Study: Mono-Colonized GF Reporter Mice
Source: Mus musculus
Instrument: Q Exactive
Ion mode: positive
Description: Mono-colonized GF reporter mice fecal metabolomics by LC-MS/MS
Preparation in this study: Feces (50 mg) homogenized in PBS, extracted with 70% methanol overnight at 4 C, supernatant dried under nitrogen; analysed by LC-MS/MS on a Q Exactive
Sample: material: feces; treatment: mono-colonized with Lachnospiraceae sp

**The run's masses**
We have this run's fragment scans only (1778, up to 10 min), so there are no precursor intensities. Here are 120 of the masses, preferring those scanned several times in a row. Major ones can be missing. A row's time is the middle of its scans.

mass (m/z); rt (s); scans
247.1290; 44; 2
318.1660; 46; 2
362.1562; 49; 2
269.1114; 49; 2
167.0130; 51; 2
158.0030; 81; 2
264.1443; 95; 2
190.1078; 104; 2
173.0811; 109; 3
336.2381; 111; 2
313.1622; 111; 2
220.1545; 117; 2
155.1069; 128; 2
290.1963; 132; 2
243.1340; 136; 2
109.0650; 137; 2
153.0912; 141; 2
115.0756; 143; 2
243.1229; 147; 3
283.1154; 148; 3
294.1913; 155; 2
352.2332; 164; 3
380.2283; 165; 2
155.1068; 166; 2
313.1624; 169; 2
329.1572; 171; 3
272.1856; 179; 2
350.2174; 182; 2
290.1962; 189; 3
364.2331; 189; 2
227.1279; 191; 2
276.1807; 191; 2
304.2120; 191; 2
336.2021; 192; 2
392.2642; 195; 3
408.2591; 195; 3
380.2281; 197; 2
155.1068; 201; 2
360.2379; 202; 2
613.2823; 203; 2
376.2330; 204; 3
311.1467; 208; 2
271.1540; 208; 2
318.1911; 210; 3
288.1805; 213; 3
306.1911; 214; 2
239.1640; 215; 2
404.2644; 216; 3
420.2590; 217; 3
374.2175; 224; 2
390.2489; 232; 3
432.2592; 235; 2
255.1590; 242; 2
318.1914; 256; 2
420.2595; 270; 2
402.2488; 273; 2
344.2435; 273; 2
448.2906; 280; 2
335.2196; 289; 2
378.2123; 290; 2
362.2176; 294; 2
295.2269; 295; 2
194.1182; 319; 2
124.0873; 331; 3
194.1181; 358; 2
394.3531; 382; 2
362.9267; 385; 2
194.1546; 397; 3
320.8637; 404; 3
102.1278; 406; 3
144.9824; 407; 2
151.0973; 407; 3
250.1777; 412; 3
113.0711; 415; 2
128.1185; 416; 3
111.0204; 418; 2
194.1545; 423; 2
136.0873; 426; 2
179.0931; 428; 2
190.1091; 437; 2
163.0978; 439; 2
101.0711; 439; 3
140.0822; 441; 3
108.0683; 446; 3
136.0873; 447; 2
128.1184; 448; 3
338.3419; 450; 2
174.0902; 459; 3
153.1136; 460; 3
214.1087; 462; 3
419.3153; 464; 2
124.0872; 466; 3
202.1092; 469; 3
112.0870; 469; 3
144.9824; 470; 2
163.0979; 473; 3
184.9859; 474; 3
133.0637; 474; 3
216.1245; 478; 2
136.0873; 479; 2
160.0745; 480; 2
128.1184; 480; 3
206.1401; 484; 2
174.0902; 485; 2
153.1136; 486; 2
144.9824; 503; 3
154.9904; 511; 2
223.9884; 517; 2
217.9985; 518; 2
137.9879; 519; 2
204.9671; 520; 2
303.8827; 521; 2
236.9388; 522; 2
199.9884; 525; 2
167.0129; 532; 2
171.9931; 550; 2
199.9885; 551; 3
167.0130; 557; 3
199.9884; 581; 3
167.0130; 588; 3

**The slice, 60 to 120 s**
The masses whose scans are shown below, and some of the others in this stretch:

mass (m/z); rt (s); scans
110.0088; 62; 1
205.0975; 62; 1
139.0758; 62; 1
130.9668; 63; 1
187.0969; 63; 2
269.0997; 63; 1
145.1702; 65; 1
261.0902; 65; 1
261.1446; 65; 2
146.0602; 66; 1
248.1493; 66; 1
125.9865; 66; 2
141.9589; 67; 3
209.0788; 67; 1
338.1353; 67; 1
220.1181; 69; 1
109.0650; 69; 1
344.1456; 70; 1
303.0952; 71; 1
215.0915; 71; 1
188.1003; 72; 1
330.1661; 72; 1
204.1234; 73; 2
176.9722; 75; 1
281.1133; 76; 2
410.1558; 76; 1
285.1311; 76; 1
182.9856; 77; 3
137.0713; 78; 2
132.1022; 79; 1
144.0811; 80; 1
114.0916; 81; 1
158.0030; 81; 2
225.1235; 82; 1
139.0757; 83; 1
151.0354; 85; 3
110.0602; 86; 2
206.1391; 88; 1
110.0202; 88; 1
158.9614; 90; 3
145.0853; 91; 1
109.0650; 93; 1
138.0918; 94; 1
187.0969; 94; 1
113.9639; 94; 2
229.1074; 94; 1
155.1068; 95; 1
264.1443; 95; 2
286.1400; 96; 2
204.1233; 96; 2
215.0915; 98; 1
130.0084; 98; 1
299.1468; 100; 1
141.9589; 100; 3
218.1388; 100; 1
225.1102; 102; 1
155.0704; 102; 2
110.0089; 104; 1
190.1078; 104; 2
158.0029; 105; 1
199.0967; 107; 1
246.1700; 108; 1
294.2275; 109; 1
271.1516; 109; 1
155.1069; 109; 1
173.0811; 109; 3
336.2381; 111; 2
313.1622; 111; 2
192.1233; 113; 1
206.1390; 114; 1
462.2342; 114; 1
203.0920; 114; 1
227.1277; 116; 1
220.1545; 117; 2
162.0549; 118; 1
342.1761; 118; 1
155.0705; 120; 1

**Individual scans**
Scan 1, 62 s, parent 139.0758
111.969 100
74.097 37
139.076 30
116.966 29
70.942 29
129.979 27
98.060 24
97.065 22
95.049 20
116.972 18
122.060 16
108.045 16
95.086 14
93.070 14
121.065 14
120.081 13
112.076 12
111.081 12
Mass differences fit H2O to 121.065, C2H2O to 97.065, CO2 to 95.086, CH2O2 to 93.070. By mass alone: 121.065 C8H9O+, 111.081 C7H11O+, 108.045 C6H6NO+, 98.060 C5H8NO+, 97.065 C6H9O+, 95.086 C7H11+, 95.049 C6H7O+, 93.070 C7H9+, 74.097 C4H12N+.

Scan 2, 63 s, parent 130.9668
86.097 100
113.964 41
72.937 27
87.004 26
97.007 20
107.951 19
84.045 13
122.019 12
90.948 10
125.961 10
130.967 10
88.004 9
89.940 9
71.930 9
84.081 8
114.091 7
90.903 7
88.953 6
Likely iron adduct ion: FeC2H5NO2+.

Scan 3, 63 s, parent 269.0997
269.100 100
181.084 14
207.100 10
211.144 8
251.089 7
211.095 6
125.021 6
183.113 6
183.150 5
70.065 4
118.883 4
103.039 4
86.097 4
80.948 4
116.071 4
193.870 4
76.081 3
Mass differences fit H2O to 251.089. By mass alone: 116.071 C5H10NO2+, 103.039 C4H7O3+, 86.097 C5H12N+, 70.065 C4H8N+. Often a marker: 86.097 (leucine or isoleucine immonium), 70.065 (proline immonium); isomers are possible.

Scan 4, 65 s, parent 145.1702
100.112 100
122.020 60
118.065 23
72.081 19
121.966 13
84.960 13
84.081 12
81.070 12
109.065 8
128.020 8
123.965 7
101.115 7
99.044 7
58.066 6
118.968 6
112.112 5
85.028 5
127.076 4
C8H21N2+; most likely C8H20N2 as [M+H]+. No structure assigned. Much of the strong signal is not assigned to this ion.

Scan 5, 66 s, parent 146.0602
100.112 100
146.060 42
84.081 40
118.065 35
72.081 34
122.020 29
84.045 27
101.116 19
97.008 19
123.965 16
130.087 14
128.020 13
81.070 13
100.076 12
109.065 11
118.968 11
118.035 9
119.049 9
Tentative composition C9H8NO+. This scan alone may not settle the call. Much of the strong signal is not assigned to this ion.

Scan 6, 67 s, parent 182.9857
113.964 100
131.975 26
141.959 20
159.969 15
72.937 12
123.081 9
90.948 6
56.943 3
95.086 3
Likely inorganic or metal-containing ion.

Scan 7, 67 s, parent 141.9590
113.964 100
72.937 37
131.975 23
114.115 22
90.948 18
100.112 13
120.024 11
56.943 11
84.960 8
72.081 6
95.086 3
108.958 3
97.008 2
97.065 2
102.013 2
Likely inorganic or metal-containing ion.

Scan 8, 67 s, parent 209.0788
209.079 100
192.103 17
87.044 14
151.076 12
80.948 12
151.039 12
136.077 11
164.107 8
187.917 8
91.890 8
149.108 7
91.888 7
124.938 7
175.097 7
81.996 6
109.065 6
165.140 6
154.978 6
Tentative composition C9H14NaO4+. This scan alone may not settle the call.

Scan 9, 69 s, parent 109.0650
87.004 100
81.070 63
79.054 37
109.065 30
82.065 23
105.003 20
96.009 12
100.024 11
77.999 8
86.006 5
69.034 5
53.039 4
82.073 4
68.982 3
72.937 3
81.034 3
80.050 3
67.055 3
The ion is C7H9O+. This ion alone may not settle the call. Much of the strong signal is not assigned to this ion.

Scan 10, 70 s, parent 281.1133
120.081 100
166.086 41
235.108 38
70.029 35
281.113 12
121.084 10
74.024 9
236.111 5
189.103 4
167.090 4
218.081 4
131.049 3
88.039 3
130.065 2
[M+H]+ of C13H16N2O5; best candidate, uncertain: beta-aspartyl-phenylalanine, NC(CC(=O)NC(Cc1ccccc1)C(=O)O)C(=O)O.
Structure candidates for C13H16N2O5 [M+H]+, most likely first: beta-aspartyl-phenylalanine, NC(CC(=O)NC(Cc1ccccc1)C(=O)O)C(=O)O, p=0.62; Asp-Phe, NC(CC(=O)O)C(=O)NC(Cc1ccccc1)C(=O)O, p=0.05; other, p=0.33
Fragment ions: 70.029 = C3H4NO+; 74.024 = C2H4NO2+; 120.081 = C8H10N+; 166.086 = C9H12NO2+; 189.103 = C11H13N2O+ (loss of C2H4O4); 235.108 = C12H15N2O3+ (loss of CH2O2); 281.113 = C13H17N2O5+ precursor

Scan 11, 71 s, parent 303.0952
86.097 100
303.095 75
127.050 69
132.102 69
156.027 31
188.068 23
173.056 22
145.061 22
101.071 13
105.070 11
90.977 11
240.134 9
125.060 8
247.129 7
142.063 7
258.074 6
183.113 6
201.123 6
Elutes with scan 10, and together they fit one molecule, C13H16N2O5, as [M+H]+ there and [M+Na]+ here. From this scan alone: Tentatively Asp-Phe, NC(CC(=O)O)C(=O)NC(Cc1ccccc1)C(=O)O or a related isomer (C13H16N2O5, [M+Na]+). Class: Carboxylic acids and derivatives.
Fragment ions: 86.097 = C5H12N+; 101.071 = C4H9N2O+; 105.070 = C8H9+; 125.060 = C7H9O2+; 127.050 = C5H7N2O2+; 142.063 = C8H9NNa+; 145.061 = C5H9N2O3+; 156.027 = C4H7NNaO4+; 173.056 = C6H9N2O4+; 183.113 = C9H15N2O2+; 188.068 = C9H11NNaO2+; 258.074 = C12H13NNaO4+ (loss of CH3NO); 303.095 = C13H16N2NaO5+ precursor

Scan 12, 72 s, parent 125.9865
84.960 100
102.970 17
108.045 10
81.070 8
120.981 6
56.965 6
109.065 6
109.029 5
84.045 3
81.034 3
Likely calcium adduct ion: CaC3H4NO2+.

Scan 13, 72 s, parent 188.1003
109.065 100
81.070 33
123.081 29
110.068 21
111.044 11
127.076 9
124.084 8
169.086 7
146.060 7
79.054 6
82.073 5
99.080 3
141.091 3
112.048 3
C9H15O4+; most likely C9H14O4 as [M+H]+. No structure assigned. The selected precursor is its M+1 isotope peak.

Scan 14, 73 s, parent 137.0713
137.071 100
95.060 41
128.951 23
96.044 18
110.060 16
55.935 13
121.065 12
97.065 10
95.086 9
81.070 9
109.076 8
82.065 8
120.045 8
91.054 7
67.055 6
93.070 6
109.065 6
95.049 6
The ion is C7H9N2O+.

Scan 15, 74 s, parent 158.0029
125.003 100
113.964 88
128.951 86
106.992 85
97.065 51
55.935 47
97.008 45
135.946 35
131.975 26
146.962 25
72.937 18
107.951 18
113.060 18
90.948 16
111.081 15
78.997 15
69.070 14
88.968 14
Likely iron adduct ion: FeC5H10O2+.

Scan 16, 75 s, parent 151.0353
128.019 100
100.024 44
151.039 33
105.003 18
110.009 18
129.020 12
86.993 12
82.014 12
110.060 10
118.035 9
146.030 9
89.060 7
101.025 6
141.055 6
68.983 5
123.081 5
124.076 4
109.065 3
Likely magnesium adduct ion: MgC5H7N2O2+.

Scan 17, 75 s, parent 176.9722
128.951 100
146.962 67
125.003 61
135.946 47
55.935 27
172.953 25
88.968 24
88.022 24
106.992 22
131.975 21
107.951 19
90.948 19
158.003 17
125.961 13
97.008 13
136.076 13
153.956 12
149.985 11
Likely inorganic or metal-containing ion.

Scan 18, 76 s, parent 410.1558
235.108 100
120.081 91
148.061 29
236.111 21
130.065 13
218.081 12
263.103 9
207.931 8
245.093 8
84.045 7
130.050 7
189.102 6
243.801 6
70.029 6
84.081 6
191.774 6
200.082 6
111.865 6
Tentatively Asp-Phe-Glu, NC(CC(=O)O)C(=O)NC(Cc1ccccc1)C(=O)NC(CCC(=O)O)C(=O)O or a related isomer (C18H23N3O8, [M+H]+).
Fragment ions: 70.029 = C3H4NO+; 84.045 = C4H6NO+; 84.081 = C5H10N+; 120.081 = C8H10N+; 130.050 = C5H8NO3+; 130.065 = C9H8N+; 148.061 = C5H10NO4+; 189.102 = C11H13N2O+; 200.082 = C11H10N3O+; 218.081 = C12H12NO3+; 235.108 = C12H15N2O3+; 245.093 = C13H13N2O3+; 263.103 = C13H15N2O4+

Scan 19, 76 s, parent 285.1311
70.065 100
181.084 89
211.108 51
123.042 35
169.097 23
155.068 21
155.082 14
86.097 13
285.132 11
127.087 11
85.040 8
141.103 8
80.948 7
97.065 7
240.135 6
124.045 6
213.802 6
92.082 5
By mass alone: 169.097 C8H13N2O2+, 155.082 C7H11N2O2+, 141.103 C7H13N2O+, 127.087 C6H11N2O+, 97.065 C6H9O+, 86.097 C5H12N+, 85.040 C3H5N2O+, 70.065 C4H8N+. Often a marker: 70.065 (proline immonium); isomers are possible. Candidate ion formulas, none certain: C10H17N6O4+ 0.22.

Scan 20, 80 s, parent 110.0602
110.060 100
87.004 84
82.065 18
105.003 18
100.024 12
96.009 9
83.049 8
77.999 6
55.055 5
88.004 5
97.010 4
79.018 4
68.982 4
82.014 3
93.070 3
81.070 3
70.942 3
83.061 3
Tentative composition C6H8NO+. This scan alone may not settle the call.

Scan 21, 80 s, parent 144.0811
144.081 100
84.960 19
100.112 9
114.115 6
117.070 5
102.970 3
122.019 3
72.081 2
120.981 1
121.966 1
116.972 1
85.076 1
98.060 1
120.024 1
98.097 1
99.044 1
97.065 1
Tentative composition C10H10N+. This ion alone may not settle the call.

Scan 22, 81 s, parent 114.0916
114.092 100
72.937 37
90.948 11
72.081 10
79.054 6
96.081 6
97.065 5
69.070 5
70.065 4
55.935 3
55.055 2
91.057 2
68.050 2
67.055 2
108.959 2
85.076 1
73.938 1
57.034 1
C6H12NO+; most likely C6H11NO as [M+H]+. No structure assigned.

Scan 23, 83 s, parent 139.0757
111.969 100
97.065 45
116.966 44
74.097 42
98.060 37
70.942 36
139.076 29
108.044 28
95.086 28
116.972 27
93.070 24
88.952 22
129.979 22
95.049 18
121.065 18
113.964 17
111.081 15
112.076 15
Mass differences fit H2O to 121.065, C2H2O to 97.065, CO2 to 95.086, CH2O2 to 93.070. By mass alone: 121.065 C8H9O+, 111.081 C7H11O+, 108.044 C6H6NO+, 98.060 C5H8NO+, 97.065 C6H9O+, 95.086 C7H11+, 95.049 C6H7O+, 93.070 C7H9+, 74.097 C4H12N+.

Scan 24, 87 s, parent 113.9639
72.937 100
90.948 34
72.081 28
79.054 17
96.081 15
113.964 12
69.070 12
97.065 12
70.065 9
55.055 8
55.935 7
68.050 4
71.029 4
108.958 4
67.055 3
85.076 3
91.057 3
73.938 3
Likely iron adduct ion: FeC2H4NO+. This scan alone may not settle the call.

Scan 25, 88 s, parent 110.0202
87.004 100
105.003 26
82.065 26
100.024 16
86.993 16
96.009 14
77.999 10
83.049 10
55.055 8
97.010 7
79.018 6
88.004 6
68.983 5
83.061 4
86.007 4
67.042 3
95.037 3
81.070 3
Likely inorganic or metal-containing ion.

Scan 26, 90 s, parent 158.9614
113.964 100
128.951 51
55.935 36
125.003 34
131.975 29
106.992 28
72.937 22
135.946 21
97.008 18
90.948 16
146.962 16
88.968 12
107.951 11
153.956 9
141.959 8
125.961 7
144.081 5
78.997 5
Likely salt cluster ion.

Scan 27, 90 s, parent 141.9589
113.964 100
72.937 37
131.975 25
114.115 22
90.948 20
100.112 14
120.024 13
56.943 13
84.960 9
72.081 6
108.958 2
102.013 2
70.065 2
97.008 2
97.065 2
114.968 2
Likely inorganic or metal-containing ion.

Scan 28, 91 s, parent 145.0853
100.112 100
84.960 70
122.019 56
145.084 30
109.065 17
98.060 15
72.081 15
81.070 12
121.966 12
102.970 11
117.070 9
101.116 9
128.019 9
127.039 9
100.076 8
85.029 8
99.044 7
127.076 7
Tentative composition C7H13O3+. This scan alone may not settle the call. Much of the strong signal is not assigned to this ion.

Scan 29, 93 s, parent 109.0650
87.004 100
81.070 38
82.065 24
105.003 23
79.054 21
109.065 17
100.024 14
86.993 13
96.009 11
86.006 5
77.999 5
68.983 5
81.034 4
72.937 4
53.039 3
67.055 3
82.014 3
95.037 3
The ion is C7H9O+. This ion alone may not settle the call. Much of the strong signal is not assigned to this ion.

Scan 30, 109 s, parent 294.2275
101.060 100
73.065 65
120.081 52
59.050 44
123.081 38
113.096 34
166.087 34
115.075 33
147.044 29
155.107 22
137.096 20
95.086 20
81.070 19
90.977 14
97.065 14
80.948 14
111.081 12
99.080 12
The ion is C14H32NO5+.
Fragment ions: 59.050 = C3H7O+; 73.065 = C4H9O+; 81.070 = C6H9+; 95.086 = C7H11+; 97.065 = C6H9O+; 99.080 = C6H11O+; 101.060 = C5H9O2+; 111.081 = C7H11O+; 113.096 = C7H13O+; 115.075 = C6H11O2+; 137.096 = C9H13O+; 155.107 = C9H15O2+

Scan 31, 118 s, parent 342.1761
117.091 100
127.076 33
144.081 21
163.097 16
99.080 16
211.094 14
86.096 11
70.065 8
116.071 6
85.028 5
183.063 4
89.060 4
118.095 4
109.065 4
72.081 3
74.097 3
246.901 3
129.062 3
The ion is C13H28NO9+. Class: Fatty Acyls.
Fragment ions: 85.028 = C4H5O2+; 89.060 = C4H9O2+; 99.080 = C6H11O+; 117.091 = C6H13O2+; 127.076 = C7H11O2+; 163.097 = C7H15O4+

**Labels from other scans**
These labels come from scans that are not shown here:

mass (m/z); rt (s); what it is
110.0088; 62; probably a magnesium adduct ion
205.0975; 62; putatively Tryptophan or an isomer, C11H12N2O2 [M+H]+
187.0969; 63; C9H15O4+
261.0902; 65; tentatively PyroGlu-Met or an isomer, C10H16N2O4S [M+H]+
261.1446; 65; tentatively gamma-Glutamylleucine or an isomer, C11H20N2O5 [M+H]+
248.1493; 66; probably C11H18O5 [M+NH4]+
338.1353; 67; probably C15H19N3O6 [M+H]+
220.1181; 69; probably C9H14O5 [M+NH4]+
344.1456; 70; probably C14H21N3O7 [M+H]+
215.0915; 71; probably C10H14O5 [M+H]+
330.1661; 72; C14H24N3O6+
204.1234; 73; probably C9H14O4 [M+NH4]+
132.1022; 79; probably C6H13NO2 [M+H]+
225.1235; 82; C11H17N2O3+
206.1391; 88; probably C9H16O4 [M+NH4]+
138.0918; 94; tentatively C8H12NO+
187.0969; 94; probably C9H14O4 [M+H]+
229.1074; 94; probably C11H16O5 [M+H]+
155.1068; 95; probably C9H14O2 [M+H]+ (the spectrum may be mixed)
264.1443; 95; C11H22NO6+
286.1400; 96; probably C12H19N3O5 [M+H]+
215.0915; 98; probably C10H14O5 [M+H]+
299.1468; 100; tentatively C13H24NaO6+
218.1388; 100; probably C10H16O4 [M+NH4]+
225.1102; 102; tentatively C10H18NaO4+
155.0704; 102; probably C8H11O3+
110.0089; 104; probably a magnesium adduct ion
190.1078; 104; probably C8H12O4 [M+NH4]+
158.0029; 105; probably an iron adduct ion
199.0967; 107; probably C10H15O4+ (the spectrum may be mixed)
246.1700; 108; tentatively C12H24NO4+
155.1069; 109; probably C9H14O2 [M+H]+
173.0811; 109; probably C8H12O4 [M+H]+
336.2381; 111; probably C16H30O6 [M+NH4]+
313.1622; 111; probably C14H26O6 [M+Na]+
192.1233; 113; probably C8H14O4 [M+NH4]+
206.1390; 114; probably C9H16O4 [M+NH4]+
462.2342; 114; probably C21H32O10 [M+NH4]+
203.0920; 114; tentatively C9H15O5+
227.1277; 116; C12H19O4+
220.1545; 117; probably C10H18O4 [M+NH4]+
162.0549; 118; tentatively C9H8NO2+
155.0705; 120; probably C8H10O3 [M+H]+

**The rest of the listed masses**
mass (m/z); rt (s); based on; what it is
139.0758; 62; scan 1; unlabelled
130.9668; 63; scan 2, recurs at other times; probably an iron adduct ion (perhaps background, or a peak's tail)
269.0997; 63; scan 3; unlabelled
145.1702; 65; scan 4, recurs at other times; probably C8H20N2 [M+H]+ (the spectrum may be mixed) (perhaps background, or a peak's tail)
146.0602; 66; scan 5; tentatively C9H8NO+ (the spectrum may be mixed)
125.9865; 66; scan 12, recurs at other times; probably a calcium adduct ion (perhaps background, or a peak's tail)
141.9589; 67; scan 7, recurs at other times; probably an inorganic or metal-containing ion (perhaps background, or a peak's tail)
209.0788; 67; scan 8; tentatively C9H14NaO4+
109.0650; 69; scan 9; probably C7H9O+ (the spectrum may be mixed)
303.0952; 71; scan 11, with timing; tentatively Asp-Phe or an isomer, C13H16N2O5 [M+Na]+, though it may just be [M+Na]+ of the molecule that gives 281.1133 (tentatively beta-aspartyl-phenylalanine)
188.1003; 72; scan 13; perhaps an isotope peak of C9H15O4+
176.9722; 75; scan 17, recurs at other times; probably an inorganic or metal-containing ion (perhaps background, or a peak's tail)
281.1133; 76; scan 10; tentatively beta-aspartyl-phenylalanine, C13H16N2O5 [M+H]+
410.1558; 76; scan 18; tentatively Asp-Phe-Glu or an isomer, C18H23N3O8 [M+H]+
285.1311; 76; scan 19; unlabelled
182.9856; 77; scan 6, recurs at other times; probably an inorganic or metal-containing ion (perhaps background, or a peak's tail)
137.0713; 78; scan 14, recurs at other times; probably C7H9N2O+ (perhaps background, or a peak's tail)
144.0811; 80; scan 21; tentatively C10H10N+
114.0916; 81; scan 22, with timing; probably [M+H-H2O]+ of the molecule that gives 132.1022 (C6H13NO2)
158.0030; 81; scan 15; probably an iron adduct ion
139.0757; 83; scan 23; unlabelled
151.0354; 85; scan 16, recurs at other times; probably a magnesium adduct ion (perhaps background, or a peak's tail)
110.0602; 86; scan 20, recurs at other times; tentatively C6H8NO+ (perhaps background, or a peak's tail)
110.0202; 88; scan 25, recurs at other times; probably an inorganic or metal-containing ion (perhaps background, or a peak's tail)
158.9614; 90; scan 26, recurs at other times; probably a salt cluster ion (perhaps background, or a peak's tail)
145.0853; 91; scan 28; tentatively C7H13O3+ (the spectrum may be mixed)
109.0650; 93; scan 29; probably C7H9O+ (the spectrum may be mixed)
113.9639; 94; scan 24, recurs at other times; probably an iron adduct ion (perhaps background, or a peak's tail)
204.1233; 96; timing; probably [M+NH4]+ of the molecule that gives 187.0969 (C9H14O4)
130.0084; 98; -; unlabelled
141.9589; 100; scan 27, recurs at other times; probably an inorganic or metal-containing ion (perhaps background, or a peak's tail)
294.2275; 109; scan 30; C14H32NO5+
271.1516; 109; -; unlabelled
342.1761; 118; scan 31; C13H28NO9+

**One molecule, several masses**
- At 79 s, 2 masses probably come from one molecule, C6H13NO2: 132.1022 [M+H]+ and 114.0916 [M+H-H2O]+.
- At 94 s, 2 masses probably come from one molecule, C9H14O4: 187.0969 [M+H]+ and 204.1233 [M+NH4]+.